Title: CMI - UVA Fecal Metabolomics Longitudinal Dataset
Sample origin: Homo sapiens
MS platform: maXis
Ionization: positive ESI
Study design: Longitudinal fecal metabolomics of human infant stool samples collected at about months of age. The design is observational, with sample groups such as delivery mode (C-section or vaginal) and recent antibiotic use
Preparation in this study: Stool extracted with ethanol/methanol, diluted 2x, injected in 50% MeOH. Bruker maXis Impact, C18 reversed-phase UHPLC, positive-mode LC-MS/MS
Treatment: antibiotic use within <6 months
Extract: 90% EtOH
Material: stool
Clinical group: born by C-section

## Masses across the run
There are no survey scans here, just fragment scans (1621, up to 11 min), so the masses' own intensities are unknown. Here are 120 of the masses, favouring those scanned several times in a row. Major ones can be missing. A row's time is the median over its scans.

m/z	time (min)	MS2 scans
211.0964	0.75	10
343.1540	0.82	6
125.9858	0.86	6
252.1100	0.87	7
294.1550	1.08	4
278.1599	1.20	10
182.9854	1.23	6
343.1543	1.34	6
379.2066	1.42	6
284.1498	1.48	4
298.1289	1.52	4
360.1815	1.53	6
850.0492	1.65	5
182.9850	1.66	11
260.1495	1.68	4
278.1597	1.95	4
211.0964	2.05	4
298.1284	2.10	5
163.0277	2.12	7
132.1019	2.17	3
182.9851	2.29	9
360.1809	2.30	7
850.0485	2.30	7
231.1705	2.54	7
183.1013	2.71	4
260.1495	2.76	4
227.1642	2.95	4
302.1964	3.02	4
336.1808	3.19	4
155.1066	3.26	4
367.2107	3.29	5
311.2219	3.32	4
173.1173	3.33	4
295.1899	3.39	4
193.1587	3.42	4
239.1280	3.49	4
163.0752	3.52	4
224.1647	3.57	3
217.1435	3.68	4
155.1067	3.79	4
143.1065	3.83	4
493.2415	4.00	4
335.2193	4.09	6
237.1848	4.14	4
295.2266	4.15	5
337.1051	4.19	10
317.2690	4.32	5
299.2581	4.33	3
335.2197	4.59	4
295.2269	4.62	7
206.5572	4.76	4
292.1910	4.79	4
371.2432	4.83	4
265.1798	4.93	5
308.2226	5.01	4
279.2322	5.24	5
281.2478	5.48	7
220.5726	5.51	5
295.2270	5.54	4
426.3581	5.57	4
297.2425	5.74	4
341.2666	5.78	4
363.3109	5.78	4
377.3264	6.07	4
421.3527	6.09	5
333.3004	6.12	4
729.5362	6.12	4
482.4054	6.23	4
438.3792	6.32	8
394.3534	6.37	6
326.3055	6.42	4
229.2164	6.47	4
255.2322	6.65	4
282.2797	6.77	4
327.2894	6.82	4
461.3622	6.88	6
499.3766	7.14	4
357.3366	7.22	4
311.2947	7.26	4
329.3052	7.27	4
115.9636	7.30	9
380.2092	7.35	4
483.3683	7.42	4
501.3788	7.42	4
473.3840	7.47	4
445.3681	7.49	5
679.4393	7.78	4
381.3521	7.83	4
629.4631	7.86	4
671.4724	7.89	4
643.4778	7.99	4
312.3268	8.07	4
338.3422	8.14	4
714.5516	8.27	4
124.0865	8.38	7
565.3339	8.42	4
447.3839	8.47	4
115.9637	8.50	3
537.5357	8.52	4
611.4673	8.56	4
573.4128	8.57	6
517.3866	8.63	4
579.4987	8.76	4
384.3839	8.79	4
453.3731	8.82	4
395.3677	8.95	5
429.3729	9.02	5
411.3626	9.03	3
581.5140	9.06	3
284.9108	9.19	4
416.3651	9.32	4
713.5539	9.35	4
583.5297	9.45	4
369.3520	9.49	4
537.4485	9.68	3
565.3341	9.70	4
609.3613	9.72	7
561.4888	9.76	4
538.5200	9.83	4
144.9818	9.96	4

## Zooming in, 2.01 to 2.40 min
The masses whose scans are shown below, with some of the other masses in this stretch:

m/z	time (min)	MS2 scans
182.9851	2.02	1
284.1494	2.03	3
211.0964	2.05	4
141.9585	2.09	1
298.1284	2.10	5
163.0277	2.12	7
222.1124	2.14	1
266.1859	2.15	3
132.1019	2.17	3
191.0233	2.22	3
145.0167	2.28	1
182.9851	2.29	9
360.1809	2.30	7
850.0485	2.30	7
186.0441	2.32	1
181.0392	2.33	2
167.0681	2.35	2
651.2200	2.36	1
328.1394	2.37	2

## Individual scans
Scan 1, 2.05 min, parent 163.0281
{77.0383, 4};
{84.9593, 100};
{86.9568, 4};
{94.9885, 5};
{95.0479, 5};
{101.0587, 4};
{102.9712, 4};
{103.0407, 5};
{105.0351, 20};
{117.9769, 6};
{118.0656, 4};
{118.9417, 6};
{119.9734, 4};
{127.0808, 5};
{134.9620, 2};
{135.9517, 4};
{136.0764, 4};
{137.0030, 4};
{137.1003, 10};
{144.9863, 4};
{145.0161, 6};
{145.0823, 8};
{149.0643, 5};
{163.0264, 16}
Likely inorganic or metal-containing ion.

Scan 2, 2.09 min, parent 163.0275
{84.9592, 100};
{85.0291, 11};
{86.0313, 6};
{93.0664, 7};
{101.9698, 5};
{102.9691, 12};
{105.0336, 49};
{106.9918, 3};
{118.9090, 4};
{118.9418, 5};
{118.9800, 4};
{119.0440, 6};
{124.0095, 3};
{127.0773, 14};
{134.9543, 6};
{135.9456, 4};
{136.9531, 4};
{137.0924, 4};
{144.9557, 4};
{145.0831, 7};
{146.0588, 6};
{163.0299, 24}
Likely inorganic or metal-containing ion.

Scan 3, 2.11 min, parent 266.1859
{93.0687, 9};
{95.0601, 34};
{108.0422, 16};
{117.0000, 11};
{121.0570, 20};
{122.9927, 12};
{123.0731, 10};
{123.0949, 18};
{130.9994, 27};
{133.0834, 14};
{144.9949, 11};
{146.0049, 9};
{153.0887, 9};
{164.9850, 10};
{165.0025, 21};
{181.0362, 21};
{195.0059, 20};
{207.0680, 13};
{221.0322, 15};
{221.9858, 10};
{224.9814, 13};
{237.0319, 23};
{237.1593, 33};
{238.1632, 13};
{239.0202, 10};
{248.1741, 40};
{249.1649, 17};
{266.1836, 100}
Mass differences fit H2O to 248.1741. Small ions: 95.0601 C5H7N2+.

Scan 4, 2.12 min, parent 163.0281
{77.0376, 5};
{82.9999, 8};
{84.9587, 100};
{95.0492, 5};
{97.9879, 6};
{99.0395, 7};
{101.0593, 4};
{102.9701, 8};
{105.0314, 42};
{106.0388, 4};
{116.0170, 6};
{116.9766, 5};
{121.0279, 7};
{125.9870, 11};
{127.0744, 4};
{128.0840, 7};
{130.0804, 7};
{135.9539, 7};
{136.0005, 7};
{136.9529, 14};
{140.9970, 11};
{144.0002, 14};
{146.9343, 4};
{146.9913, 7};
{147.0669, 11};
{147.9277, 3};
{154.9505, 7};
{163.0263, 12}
Likely inorganic or metal-containing ion. A better scan would help confirm this.

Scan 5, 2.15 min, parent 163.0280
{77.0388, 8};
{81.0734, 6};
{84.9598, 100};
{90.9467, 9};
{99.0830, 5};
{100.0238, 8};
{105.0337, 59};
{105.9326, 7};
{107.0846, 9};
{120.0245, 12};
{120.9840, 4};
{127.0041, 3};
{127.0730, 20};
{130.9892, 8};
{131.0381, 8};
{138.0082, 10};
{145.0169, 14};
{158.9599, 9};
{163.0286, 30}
Likely inorganic or metal-containing ion. A better scan would help confirm this.

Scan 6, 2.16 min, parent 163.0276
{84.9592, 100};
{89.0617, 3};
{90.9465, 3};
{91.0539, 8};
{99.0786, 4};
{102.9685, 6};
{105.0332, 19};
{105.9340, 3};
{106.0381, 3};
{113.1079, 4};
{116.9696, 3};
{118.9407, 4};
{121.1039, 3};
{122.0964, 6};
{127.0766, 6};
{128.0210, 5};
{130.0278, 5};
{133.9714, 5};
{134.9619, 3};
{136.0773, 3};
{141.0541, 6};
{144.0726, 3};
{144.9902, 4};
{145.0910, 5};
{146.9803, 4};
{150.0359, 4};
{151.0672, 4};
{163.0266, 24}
Likely inorganic or metal-containing ion. A better scan would help confirm this.

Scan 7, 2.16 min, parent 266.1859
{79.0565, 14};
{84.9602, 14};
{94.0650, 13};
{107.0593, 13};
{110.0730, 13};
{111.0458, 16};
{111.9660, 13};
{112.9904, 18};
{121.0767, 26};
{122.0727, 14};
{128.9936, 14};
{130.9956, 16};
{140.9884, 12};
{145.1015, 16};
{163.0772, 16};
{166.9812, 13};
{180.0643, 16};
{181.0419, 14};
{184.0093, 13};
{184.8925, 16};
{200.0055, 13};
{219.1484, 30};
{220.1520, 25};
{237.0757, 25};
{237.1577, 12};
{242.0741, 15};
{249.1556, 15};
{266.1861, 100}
Small ions: 94.0650 C6H8N+.

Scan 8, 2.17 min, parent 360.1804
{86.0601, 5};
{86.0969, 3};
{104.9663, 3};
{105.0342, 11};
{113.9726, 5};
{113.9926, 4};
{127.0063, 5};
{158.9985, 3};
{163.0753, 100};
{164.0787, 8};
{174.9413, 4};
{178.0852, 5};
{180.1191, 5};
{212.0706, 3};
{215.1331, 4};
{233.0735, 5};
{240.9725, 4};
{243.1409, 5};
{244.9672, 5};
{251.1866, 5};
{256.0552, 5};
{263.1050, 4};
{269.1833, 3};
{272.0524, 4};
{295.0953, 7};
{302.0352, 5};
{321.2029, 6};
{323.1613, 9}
Best ion formula, uncertain: C20H26NO5+.
Peak assignments: 178.0852 = C10H12NO2+ | 163.0753 = C10H11O2+ | 105.0342 = C7H5O+ | 86.0601 = C4H8NO+

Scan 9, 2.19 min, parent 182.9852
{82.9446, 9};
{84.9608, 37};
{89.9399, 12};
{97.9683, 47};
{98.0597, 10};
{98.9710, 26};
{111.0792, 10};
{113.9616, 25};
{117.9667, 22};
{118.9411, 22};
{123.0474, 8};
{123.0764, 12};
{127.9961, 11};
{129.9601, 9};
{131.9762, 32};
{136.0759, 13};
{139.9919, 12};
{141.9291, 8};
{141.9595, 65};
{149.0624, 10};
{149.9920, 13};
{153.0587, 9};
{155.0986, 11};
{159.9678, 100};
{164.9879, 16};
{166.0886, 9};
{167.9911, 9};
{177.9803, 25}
Likely inorganic or metal-containing ion. A better scan would help confirm this.

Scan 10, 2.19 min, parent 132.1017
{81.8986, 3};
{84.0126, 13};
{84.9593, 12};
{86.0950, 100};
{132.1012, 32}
Best ion formula, uncertain: C6H14NO2+.

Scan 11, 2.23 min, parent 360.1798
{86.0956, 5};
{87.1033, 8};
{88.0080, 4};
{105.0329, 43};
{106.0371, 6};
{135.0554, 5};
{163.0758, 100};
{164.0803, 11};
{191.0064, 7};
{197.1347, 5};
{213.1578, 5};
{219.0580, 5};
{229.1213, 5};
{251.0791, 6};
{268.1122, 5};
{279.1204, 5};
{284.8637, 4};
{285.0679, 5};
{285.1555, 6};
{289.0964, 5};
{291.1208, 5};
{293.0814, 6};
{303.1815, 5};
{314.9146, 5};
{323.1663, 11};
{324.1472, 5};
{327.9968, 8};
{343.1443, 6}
[M+NH4]+ of C20H22O5; a weak lead is Di(propylene glycol) dibenzoate, CC(COCC(C)OC(=O)c1ccccc1)OC(=O)c1ccccc1 or something close to it.
Chance of each structure for C20H22O5 [M+NH4]+: Di(propylene glycol) dibenzoate, CC(COCC(C)OC(=O)c1ccccc1)OC(=O)c1ccccc1 (0.22) | 3-(2-benzoyloxypropoxy)propyl benzoate, CC(COCCCOC(=O)c1ccccc1)OC(=O)c1ccccc1 (0.04) | something else (0.74)
Peak assignments: 229.1213 = C15H17O2+ | 163.0758 = C10H11O2+ | 105.0329 = C7H5O+

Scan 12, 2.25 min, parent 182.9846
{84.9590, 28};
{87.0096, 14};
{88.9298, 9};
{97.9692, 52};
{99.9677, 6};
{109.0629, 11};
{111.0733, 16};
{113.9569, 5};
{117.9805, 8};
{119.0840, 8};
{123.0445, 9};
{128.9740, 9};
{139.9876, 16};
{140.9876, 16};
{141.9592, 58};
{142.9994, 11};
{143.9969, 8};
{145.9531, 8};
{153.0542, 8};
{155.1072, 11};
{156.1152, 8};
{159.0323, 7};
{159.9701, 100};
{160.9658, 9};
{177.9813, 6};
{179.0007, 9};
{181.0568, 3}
Likely inorganic or metal-containing ion.

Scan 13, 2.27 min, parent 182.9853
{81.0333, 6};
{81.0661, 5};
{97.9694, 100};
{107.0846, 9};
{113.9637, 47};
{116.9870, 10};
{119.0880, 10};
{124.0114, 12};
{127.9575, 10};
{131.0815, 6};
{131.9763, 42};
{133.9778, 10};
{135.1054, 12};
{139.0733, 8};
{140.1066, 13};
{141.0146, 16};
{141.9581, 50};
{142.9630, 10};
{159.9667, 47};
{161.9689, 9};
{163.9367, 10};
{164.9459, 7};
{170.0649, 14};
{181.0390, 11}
Likely inorganic or metal-containing ion.

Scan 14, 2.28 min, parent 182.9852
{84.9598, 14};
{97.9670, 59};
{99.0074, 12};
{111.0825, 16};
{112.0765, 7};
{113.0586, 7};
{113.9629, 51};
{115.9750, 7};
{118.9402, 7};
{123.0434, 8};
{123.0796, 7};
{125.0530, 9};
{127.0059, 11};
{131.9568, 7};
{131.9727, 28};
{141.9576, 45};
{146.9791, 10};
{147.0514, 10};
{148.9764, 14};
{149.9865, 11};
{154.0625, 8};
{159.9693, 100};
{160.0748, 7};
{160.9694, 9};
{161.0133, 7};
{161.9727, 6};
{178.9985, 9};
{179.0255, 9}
Likely inorganic or metal-containing ion. A better scan would help confirm this.

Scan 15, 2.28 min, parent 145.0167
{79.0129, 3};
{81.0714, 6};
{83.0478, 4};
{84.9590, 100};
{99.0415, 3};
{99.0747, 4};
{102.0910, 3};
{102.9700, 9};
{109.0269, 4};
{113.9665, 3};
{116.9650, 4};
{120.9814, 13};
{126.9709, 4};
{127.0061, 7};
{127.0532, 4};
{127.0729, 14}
Likely inorganic or metal-containing ion. A better scan would help confirm this.

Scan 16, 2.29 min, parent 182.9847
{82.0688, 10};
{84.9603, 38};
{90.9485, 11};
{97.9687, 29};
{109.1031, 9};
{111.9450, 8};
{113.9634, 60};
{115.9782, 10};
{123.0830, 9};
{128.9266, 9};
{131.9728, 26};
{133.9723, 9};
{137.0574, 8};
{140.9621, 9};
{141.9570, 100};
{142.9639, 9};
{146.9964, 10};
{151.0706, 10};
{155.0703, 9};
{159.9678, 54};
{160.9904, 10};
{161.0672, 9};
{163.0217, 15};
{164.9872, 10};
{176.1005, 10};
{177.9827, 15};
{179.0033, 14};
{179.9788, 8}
Likely inorganic or metal-containing ion.

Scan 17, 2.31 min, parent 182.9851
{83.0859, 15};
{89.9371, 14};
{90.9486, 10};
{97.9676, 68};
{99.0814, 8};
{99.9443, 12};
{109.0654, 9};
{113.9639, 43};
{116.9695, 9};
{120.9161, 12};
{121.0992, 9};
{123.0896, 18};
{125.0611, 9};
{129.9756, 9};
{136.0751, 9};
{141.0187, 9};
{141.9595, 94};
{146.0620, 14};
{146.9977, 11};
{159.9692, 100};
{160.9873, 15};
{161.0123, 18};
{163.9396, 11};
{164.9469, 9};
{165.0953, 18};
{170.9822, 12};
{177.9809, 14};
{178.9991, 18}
Likely inorganic or metal-containing ion. A better scan would help confirm this.

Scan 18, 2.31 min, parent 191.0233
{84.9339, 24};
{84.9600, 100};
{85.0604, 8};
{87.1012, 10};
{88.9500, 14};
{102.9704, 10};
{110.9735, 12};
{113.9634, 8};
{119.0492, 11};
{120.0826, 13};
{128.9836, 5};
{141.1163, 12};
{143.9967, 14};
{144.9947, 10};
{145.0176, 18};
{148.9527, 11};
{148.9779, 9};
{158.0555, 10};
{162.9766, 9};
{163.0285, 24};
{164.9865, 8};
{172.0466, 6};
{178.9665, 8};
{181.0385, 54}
Mass differences fit CO to 163.0285, CH2O2 to 145.0176.

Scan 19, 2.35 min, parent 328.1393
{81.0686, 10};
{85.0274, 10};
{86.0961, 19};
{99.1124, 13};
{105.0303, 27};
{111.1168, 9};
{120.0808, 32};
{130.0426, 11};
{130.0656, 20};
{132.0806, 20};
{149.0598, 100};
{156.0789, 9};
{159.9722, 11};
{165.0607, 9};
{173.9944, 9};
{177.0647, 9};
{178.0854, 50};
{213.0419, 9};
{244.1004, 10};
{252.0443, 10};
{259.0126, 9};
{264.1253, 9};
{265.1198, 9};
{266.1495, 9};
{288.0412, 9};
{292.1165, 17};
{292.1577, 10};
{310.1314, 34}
Ion formula C15H22NO7+; adduct and structure open.
Peak assignments: 292.1165 = C15H18NO5+ | 178.0854 = C10H12NO2+ | 149.0598 = C9H9O2+ | 132.0806 = C9H10N+ | 130.0656 = C9H8N+ | 120.0808 = C8H10N+ | 111.1168 = C8H15+ | 86.0961 = C5H12N+ | 85.0274 = C4H5O2+

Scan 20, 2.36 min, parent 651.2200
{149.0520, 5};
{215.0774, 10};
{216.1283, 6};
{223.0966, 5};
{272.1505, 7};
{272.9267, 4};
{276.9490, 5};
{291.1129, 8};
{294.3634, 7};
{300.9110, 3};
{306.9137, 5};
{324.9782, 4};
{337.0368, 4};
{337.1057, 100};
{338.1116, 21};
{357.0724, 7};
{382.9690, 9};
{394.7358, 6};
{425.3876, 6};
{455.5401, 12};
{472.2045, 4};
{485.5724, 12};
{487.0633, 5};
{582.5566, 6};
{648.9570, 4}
Best ion formula, uncertain: C36H36NaO10+.
Peak assignments: 487.0633 = C24H16NaO10+ | 357.0724 = C20H14NaO5+ | 337.1057 = C20H17O5+ | 223.0966 = C12H15O4+

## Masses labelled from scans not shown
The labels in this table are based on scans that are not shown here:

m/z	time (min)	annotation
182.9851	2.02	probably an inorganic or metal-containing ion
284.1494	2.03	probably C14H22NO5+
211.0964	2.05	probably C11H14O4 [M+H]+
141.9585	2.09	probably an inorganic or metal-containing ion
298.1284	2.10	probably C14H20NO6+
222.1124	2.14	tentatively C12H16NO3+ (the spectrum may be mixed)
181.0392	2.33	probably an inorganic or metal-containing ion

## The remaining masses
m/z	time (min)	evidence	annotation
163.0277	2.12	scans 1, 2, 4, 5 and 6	probably an inorganic or metal-containing ion
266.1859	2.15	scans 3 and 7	unknown
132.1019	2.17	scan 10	tentatively C6H14NO2+
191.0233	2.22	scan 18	unknown
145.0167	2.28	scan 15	probably an inorganic or metal-containing ion
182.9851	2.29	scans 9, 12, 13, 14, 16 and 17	probably an inorganic or metal-containing ion
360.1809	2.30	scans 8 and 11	tentatively Di(propylene glycol) dibenzoate or an isomer, C20H22O5 [M+NH4]+, usually a lab contaminant
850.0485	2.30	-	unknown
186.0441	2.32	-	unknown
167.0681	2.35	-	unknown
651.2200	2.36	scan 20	tentatively C36H36NaO10+
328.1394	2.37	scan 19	C15H22NO7+